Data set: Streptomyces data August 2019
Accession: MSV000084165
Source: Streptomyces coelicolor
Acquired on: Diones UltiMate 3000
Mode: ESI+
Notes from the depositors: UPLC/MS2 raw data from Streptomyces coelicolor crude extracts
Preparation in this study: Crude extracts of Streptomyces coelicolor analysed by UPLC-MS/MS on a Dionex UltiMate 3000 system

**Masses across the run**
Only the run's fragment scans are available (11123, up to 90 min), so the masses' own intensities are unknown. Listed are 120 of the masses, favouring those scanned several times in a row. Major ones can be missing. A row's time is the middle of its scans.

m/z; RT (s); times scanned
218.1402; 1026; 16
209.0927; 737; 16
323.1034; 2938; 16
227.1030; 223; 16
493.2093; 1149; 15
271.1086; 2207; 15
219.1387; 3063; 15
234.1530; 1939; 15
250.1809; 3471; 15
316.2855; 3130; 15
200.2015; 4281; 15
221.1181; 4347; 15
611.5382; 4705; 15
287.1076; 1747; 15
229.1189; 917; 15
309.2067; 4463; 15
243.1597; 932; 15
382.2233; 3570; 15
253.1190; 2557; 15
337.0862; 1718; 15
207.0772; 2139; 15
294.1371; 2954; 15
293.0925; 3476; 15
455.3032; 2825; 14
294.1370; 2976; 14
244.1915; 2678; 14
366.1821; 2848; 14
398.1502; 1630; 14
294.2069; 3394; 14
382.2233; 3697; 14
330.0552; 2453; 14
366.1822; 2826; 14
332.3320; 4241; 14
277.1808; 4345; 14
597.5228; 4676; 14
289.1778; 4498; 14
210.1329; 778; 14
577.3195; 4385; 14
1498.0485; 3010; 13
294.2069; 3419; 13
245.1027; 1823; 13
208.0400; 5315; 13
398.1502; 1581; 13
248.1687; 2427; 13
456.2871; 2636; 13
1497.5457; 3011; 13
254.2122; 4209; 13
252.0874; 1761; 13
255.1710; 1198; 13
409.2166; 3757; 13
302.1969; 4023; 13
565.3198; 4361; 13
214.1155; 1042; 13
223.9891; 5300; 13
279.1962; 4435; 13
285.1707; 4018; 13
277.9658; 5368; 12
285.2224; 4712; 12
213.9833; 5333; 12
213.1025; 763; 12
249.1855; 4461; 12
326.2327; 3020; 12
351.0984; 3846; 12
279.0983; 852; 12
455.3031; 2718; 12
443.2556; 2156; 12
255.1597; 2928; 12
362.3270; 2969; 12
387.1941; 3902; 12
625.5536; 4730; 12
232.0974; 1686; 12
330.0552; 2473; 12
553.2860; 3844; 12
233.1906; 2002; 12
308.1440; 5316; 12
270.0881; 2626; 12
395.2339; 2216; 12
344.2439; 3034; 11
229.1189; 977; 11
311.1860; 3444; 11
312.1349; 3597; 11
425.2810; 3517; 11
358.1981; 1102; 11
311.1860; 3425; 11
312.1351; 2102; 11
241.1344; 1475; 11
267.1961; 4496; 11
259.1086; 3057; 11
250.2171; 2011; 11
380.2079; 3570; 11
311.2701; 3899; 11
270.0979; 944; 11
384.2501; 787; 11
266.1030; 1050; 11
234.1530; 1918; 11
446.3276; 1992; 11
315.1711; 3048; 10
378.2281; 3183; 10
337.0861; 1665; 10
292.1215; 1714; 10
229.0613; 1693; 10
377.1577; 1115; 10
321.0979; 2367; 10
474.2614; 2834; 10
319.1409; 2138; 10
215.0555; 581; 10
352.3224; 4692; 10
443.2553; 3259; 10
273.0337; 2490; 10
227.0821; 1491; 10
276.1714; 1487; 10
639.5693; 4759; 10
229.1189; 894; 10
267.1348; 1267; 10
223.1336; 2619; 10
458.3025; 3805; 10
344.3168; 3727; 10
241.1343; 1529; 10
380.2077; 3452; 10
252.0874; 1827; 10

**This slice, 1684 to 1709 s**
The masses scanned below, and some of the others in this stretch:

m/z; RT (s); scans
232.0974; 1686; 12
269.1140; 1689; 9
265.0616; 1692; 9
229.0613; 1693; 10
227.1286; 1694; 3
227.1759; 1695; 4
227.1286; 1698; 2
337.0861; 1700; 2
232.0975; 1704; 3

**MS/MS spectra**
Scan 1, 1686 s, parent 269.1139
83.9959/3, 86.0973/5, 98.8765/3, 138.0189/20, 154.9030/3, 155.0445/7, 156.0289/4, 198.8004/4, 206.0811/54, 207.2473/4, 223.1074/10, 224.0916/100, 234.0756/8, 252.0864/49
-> C12H17N2O5+; most likely C12H16N2O5 as [M+H]+. No structure assigned.
Annotated peaks:
86.0973 C5H12N+
138.0189 C6H4NO3+
155.0445 C6H7N2O3+
206.0811 C11H12NO3+ loss of CH5NO2
223.1074 C11H15N2O3+ loss of CH2O2
224.0916 C11H14NO4+ loss of CH3NO
234.0756 C12H12NO4+ loss of H2O + NH3
252.0864 C12H14NO5+ loss of NH3

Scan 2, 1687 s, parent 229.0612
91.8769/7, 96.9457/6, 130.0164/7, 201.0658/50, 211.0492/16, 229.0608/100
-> C12H9N2O3+; most likely C12H8N2O3 as [M+H]+. No structure assigned.
Annotated peaks:
201.0658 C11H9N2O2+ loss of CO
229.0608 C12H9N2O3+ (precursor)
Ranked candidates for C12H8N2O3 [M+H]+:
3-(furan-2-yl)-8-hydroxy-1H-quinoxalin-2-one, O=c1[nH]c2c(O)cccc2nc1-c1ccco1: 0.08
1,8-Phenazinediol-10-oxide, O=c1ccc2nc3cccc(O)c3n(O)c-2c1: 0.03
none of these: 0.89

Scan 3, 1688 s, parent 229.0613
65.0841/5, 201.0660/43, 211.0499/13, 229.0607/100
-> C12H9N2O3+; most likely C12H8N2O3 as [M+H]+. No structure assigned.
Annotated peaks:
201.0660 C11H9N2O2+ loss of CO
211.0499 C12H7N2O2+ loss of H2O
229.0607 C12H9N2O3+ (precursor)
Ranked candidates for C12H8N2O3 [M+H]+:
3-(furan-2-yl)-8-hydroxy-1H-quinoxalin-2-one, O=c1[nH]c2c(O)cccc2nc1-c1ccco1: 0.28
1,8-Phenazinediol-10-oxide, O=c1ccc2nc3cccc(O)c3n(O)c-2c1: 0.06
none of these: 0.66

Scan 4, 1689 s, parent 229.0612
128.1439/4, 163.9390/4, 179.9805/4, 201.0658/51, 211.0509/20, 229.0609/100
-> C12H9N2O3+; most likely C12H8N2O3 as [M+H]+. No structure assigned.
Annotated peaks:
201.0658 C11H9N2O2+ loss of CO
211.0509 C12H7N2O2+ loss of H2O
229.0609 C12H9N2O3+ (precursor)
Ranked candidates for C12H8N2O3 [M+H]+:
1-hydroxy-9H-pyrido[3,4-b]indole-3-carboxylic acid, O=C(O)c1cc2c([nH]c3ccccc32)c(O)n1: 0.19
phenazine-1,2,6-triol, Oc1ccc2nc3c(O)cccc3nc2c1O: 0.13
4-oxo-1,5-dihydropyrido[3,2-b]indole-2-carboxylic acid, O=C(O)c1cc(=O)c2[nH]c3ccccc3c2[nH]1: 0.05
6-hydroxy-9H-pyrido[3,4-b]indole-3-carboxylic acid, O=C(O)c1cc2c(cn1)[nH]c1ccc(O)cc12: 0.04
none of these: 0.59

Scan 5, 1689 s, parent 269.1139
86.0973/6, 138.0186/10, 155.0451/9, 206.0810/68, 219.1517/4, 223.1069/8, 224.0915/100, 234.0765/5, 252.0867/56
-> C12H17N2O5+; most likely C12H16N2O5 as [M+H]+. No structure assigned.
Annotated peaks:
86.0973 C5H12N+
138.0186 C6H4NO3+
155.0451 C6H7N2O3+
206.0810 C11H12NO3+ loss of CH5NO2
224.0915 C11H14NO4+ loss of CH3NO
234.0765 C12H12NO4+ loss of H2O + NH3
252.0867 C12H14NO5+ loss of NH3

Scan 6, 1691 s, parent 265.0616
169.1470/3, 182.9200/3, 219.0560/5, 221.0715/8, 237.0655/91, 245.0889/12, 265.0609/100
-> C15H9N2O3+; most likely C15H8N2O3 as [M+H]+. No structure assigned. Class: Indolonaphthyridine alkaloids.
Annotated peaks:
221.0715 C14H9N2O+ loss of CO2
237.0655 C14H9N2O2+ loss of CO
265.0609 C15H9N2O3+ (precursor)
Ranked candidates for C15H8N2O3 [M+H]+:
O=C(O)c1cc2c3ccccc3n3c(=O)ccc(n1)c23: 0.43
O=C1C(O)=Cc2ccnc3c2c1nc1ccc(O)cc13: 0.14
none of these: 0.43

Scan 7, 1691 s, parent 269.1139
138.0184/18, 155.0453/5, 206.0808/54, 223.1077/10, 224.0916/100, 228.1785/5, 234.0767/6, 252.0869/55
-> C12H17N2O5+; most likely C12H16N2O5 as [M+H]+. No structure assigned.
Annotated peaks:
138.0184 C6H4NO3+
155.0453 C6H7N2O3+
206.0808 C11H12NO3+ loss of CH5NO2
223.1077 C11H15N2O3+ loss of CH2O2
224.0916 C11H14NO4+ loss of CH3NO
234.0767 C12H12NO4+ loss of H2O + NH3
252.0869 C12H14NO5+ loss of NH3

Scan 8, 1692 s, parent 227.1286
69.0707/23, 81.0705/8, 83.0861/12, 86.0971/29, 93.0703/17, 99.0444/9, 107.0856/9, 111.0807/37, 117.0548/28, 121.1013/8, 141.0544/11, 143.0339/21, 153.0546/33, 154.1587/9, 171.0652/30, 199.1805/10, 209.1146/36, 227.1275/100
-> Neutral losses: C4H8 to 171.0652, C6H10O4 to 81.0705. Low-mass fragments fit 171.0652 C8H11O4+, 153.0546 C8H9O3+, 143.0339 C6H7O4+, 141.0544 C7H9O3+, 121.1013 C9H13+, 117.0548 C5H9O3+, 111.0807 C7H11O+, 107.0856 C8H11+, 99.0444 C5H7O2+, 93.0703 C7H9+, 83.0861 C6H11+, 81.0705 C6H9+. Formula: undetermined. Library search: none.

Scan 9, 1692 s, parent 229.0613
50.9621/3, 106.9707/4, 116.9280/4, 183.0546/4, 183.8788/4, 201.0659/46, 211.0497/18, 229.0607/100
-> C12H9N2O3+; most likely C12H8N2O3 as [M+H]+. No structure assigned.
Annotated peaks:
183.0546 C11H7N2O+ loss of CH2O2
201.0659 C11H9N2O2+ loss of CO
211.0497 C12H7N2O2+ loss of H2O
229.0607 C12H9N2O3+ (precursor)
Ranked candidates for C12H8N2O3 [M+H]+:
1,8-Phenazinediol-10-oxide, O=c1ccc2nc3cccc(O)c3n(O)c-2c1: 0.08
6-Hydroxy-beta-carboline-1-carboxylic acid, O=C(O)c1nccc2c1[nH]c1ccc(O)cc12: 0.03
none of these: 0.89

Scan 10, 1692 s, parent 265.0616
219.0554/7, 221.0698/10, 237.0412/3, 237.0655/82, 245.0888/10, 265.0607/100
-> C15H9N2O3+; most likely C15H8N2O3 as [M+H]+. No structure assigned. Class: Indolonaphthyridine alkaloids.
Annotated peaks:
237.0655 C14H9N2O2+ loss of CO
265.0607 C15H9N2O3+ (precursor)
Ranked candidates for C15H8N2O3 [M+H]+:
O=C(O)c1cc2c3ccccc3n3c(=O)ccc(n1)c23: 0.43
O=C1C(O)=Cc2ccnc3c2c1nc1ccc(O)cc13: 0.14
none of these: 0.43

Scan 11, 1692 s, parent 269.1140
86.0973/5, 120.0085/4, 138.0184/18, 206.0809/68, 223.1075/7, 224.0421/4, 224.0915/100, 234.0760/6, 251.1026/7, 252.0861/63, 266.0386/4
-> C12H17N2O5+; most likely C12H16N2O5 as [M+H]+. No structure assigned.
Annotated peaks:
86.0973 C5H12N+
138.0184 C6H4NO3+
206.0809 C11H12NO3+ loss of CH5NO2
223.1075 C11H15N2O3+ loss of CH2O2
224.0915 C11H14NO4+ loss of CH3NO
234.0760 C12H12NO4+ loss of H2O + NH3
251.1026 C12H15N2O4+ loss of H2O
252.0861 C12H14NO5+ loss of NH3

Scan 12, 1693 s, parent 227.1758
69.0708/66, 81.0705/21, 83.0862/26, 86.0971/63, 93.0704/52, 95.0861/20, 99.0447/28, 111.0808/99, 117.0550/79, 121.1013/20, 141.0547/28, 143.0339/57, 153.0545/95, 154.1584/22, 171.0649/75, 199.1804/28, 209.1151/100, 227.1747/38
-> C12H23N2O2+; most likely C12H22N2O2 as [M+H]+. No structure assigned. Class: Carboxylic acids and derivatives.
Annotated peaks:
69.0708 C5H9+
81.0705 C6H9+
83.0862 C6H11+
86.0971 C5H12N+
93.0704 C7H9+
95.0861 C7H11+
99.0447 C5H7O2+
111.0808 C7H11O+
121.1013 C9H13+
154.1584 C10H20N+ loss of C2H3NO2
199.1804 C11H23N2O+ loss of CO
227.1747 C12H23N2O2+ (precursor)
Ranked candidates for C12H22N2O2 [M+H]+:
Cyclo(L-leucyl-leucyl), CC(C)CC1NC(=O)C(CC(C)C)NC1=O: 0.16
Cyclo-(Leu-Ile), CCC(C)C1N=C(O)C(CC(C)C)N=C1O: 0.07
cyclo(L-isoleucyl-isoleucyl), CCC(C)C1NC(=O)C(C(C)CC)NC1=O: 0.03
none of these: 0.74

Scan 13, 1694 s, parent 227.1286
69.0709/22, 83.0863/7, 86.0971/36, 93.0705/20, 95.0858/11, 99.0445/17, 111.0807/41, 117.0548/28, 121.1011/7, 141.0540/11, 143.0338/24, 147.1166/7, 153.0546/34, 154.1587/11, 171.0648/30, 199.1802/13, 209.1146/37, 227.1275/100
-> Neutral losses: C4H8 to 171.0648, C5H8O4 to 95.0858. Low-mass fragments fit 153.0546 C8H9O3+, 147.1166 C11H15+, 143.0338 C6H7O4+, 121.1011 C9H13+, 117.0548 C5H9O3+, 111.0807 C7H11O+, 99.0445 C5H7O2+, 95.0858 C7H11+, 93.0705 C7H9+. Formula: undetermined. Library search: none.

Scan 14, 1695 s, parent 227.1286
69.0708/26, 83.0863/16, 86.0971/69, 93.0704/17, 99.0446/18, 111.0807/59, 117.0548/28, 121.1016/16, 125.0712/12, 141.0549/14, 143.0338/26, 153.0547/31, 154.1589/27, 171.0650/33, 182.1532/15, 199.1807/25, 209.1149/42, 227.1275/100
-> Neutral losses: C4H8 to 171.0650. Low-mass fragments fit 153.0547 C8H9O3+, 143.0338 C6H7O4+, 141.0549 C7H9O3+, 121.1016 C9H13+, 117.0548 C5H9O3+, 111.0807 C7H11O+, 99.0446 C5H7O2+, 93.0704 C7H9+. Formula: undetermined. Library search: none.

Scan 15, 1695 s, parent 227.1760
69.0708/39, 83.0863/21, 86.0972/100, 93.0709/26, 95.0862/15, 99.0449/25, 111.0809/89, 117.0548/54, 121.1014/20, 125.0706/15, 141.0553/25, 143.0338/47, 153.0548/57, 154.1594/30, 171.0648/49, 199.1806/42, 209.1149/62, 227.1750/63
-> C12H23N2O2+; most likely C12H22N2O2 as [M+H]+. No structure assigned. Class: Carboxylic acids and derivatives. A better scan would help confirm this.
Annotated peaks:
69.0708 C5H9+
83.0863 C6H11+
86.0972 C5H12N+
93.0709 C7H9+
95.0862 C7H11+
99.0449 C5H7O2+
111.0809 C7H11O+
121.1014 C9H13+
125.0706 C6H9N2O+
154.1594 C10H20N+ loss of C2H3NO2
199.1806 C11H23N2O+ loss of CO
227.1750 C12H23N2O2+ (precursor)

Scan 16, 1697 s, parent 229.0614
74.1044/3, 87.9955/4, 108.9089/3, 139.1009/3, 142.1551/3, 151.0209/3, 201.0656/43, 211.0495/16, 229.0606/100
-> C12H9N2O3+; most likely C12H8N2O3 as [M+H]+. No structure assigned.
Annotated peaks:
201.0656 C11H9N2O2+ loss of CO
211.0495 C12H7N2O2+ loss of H2O
229.0606 C12H9N2O3+ (precursor)
Ranked candidates for C12H8N2O3 [M+H]+:
1,8-Phenazinediol-10-oxide, O=c1ccc2nc3cccc(O)c3n(O)c-2c1: 0.14
none of these: 0.86

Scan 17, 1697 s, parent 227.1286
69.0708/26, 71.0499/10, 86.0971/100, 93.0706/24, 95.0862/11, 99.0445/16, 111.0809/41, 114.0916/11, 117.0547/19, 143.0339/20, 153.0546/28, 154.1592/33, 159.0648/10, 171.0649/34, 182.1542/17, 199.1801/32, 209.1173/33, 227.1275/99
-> Neutral losses: H2O to 209.1173, C4H8 to 171.0649, C5H8 to 159.0648, C5H8O4 to 95.0862. Low-mass fragments fit 153.0546 C8H9O3+, 143.0339 C6H7O4+, 117.0547 C5H9O3+, 111.0809 C7H11O+, 99.0445 C5H7O2+. Formula: undetermined. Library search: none.

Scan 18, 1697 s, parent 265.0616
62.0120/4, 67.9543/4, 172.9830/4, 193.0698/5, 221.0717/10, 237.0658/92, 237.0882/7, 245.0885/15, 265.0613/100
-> Neutral losses: CO to 237.0658, CO2 to 221.0717. Candidate ion formulas, none certain: C15H9N2O3+, score 0.75. If right, neutral C15H8N2O3, [M+H]+. If C15H9N2O3+: assigned ions: 237.0658 C14H9N2O2+, 221.0717 C14H9N2O+. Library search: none.

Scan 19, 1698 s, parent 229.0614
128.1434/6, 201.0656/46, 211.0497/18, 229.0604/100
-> C12H9N2O3+; most likely C12H8N2O3 as [M+H]+. No structure assigned.
Annotated peaks:
201.0656 C11H9N2O2+ loss of CO
211.0497 C12H7N2O2+ loss of H2O
229.0604 C12H9N2O3+ (precursor)
Ranked candidates for C12H8N2O3 [M+H]+:
1-hydroxy-9H-pyrido[3,4-b]indole-3-carboxylic acid, O=C(O)c1cc2c([nH]c3ccccc32)c(O)n1: 0.19
phenazine-1,2,6-triol, Oc1ccc2nc3c(O)cccc3nc2c1O: 0.13
4-oxo-1,5-dihydropyrido[3,2-b]indole-2-carboxylic acid, O=C(O)c1cc(=O)c2[nH]c3ccccc3c2[nH]1: 0.05
6-hydroxy-9H-pyrido[3,4-b]indole-3-carboxylic acid, O=C(O)c1cc2c(cn1)[nH]c1ccc(O)cc12: 0.04
none of these: 0.59

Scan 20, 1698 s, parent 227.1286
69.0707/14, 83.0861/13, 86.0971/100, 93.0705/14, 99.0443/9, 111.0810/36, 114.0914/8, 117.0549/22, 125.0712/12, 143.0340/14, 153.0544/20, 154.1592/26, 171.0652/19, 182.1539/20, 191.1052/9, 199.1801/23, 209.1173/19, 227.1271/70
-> Neutral losses: H2O to 209.1173, C4H8 to 171.0652. Low-mass fragments fit 171.0652 C8H11O4+, 153.0544 C8H9O3+, 143.0340 C6H7O4+, 117.0549 C5H9O3+, 111.0810 C7H11O+, 99.0443 C5H7O2+, 83.0861 C6H11+. Formula: undetermined. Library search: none.

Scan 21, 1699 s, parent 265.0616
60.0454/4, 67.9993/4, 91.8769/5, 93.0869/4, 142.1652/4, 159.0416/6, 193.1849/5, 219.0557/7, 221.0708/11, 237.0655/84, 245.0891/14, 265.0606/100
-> Neutral losses: CO to 237.0655, CO2 to 221.0708. Candidate ion formulas, none certain: C15H9N2O3+, score 0.85. If right, neutral C15H8N2O3, [M+H]+. If C15H9N2O3+: assigned ions: 237.0655 C14H9N2O2+, 221.0708 C14H9N2O+. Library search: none.

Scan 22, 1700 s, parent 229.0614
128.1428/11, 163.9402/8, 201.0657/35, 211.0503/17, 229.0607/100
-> C12H9N2O3+; most likely C12H8N2O3 as [M+H]+. No structure assigned.
Annotated peaks:
201.0657 C11H9N2O2+ loss of CO
211.0503 C12H7N2O2+ loss of H2O
229.0607 C12H9N2O3+ (precursor)
Ranked candidates for C12H8N2O3 [M+H]+:
1-hydroxy-9H-pyrido[3,4-b]indole-3-carboxylic acid, O=C(O)c1cc2c([nH]c3ccccc32)c(O)n1: 0.19
phenazine-1,2,6-triol, Oc1ccc2nc3c(O)cccc3nc2c1O: 0.13
4-oxo-1,5-dihydropyrido[3,2-b]indole-2-carboxylic acid, O=C(O)c1cc(=O)c2[nH]c3ccccc3c2[nH]1: 0.05
6-hydroxy-9H-pyrido[3,4-b]indole-3-carboxylic acid, O=C(O)c1cc2c(cn1)[nH]c1ccc(O)cc12: 0.04
none of these: 0.59

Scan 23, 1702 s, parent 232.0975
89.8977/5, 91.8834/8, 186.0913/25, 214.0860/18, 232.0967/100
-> C13H14NO3+; most likely C13H13NO3 as [M+H]+. No structure assigned.
Annotated peaks:
186.0913 C12H12NO+ loss of CH2O2
214.0860 C13H12NO2+ loss of H2O
232.0967 C13H14NO3+ (precursor)
Ranked candidates for C13H13NO3 [M+H]+:
2-(2,5-dimethylpyrrol-1-yl)-5-hydroxybenzoic acid, Cc1ccc(C)n1-c1ccc(O)cc1C(=O)O: 0.37
none of these: 0.63

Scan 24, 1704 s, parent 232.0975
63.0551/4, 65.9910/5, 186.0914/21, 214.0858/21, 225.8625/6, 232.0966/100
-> C13H14NO3+; most likely C13H13NO3 as [M+H]+. No structure assigned.
Annotated peaks:
186.0914 C12H12NO+ loss of CH2O2
214.0858 C13H12NO2+ loss of H2O
232.0966 C13H14NO3+ (precursor)
Ranked candidates for C13H13NO3 [M+H]+:
2-(2,5-dimethylpyrrol-1-yl)-5-hydroxybenzoic acid, Cc1ccc(C)n1-c1ccc(O)cc1C(=O)O: 0.16
5-(2,5-dimethylpyrrol-1-yl)-2-hydroxybenzoic acid, Cc1ccc(C)n1-c1ccc(O)c(C(=O)O)c1: 0.04
none of these: 0.80

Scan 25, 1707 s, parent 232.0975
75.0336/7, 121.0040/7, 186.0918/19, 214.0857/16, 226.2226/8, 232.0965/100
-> C13H14NO3+; most likely C13H13NO3 as [M+H]+. No structure assigned.
Annotated peaks:
186.0918 C12H12NO+ loss of CH2O2
214.0857 C13H12NO2+ loss of H2O
232.0965 C13H14NO3+ (precursor)
Ranked candidates for C13H13NO3 [M+H]+:
2-(2,5-dimethylpyrrol-1-yl)-5-hydroxybenzoic acid, Cc1ccc(C)n1-c1ccc(O)cc1C(=O)O: 0.40
(4,6-Dimethyl-2-oxo-2H-quinolin-1-yl)-acetic acid, Cc1ccc2c(c1)c(C)cc(=O)n2CC(=O)O: 0.04
CC(=Nc1ccccc1O)C1=C(O)CCC1=O: 0.03
none of these: 0.53

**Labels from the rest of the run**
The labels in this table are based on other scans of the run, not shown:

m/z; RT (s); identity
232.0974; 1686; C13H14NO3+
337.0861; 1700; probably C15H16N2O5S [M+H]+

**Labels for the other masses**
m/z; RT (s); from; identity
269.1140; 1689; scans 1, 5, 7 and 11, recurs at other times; probably C12H16N2O5 [M+H]+ (perhaps background, or a peak's tail)
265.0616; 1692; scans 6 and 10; probably C15H8N2O3 [M+H]+
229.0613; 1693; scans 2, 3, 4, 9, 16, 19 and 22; probably C12H8N2O3 [M+H]+
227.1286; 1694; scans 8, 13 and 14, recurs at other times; unknown (perhaps background, or a peak's tail)
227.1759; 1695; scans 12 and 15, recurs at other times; probably C12H22N2O2 [M+H]+ (perhaps background, or a peak's tail)
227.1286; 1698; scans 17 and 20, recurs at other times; unknown (perhaps background, or a peak's tail)
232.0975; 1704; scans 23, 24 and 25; probably C13H13NO3 [M+H]+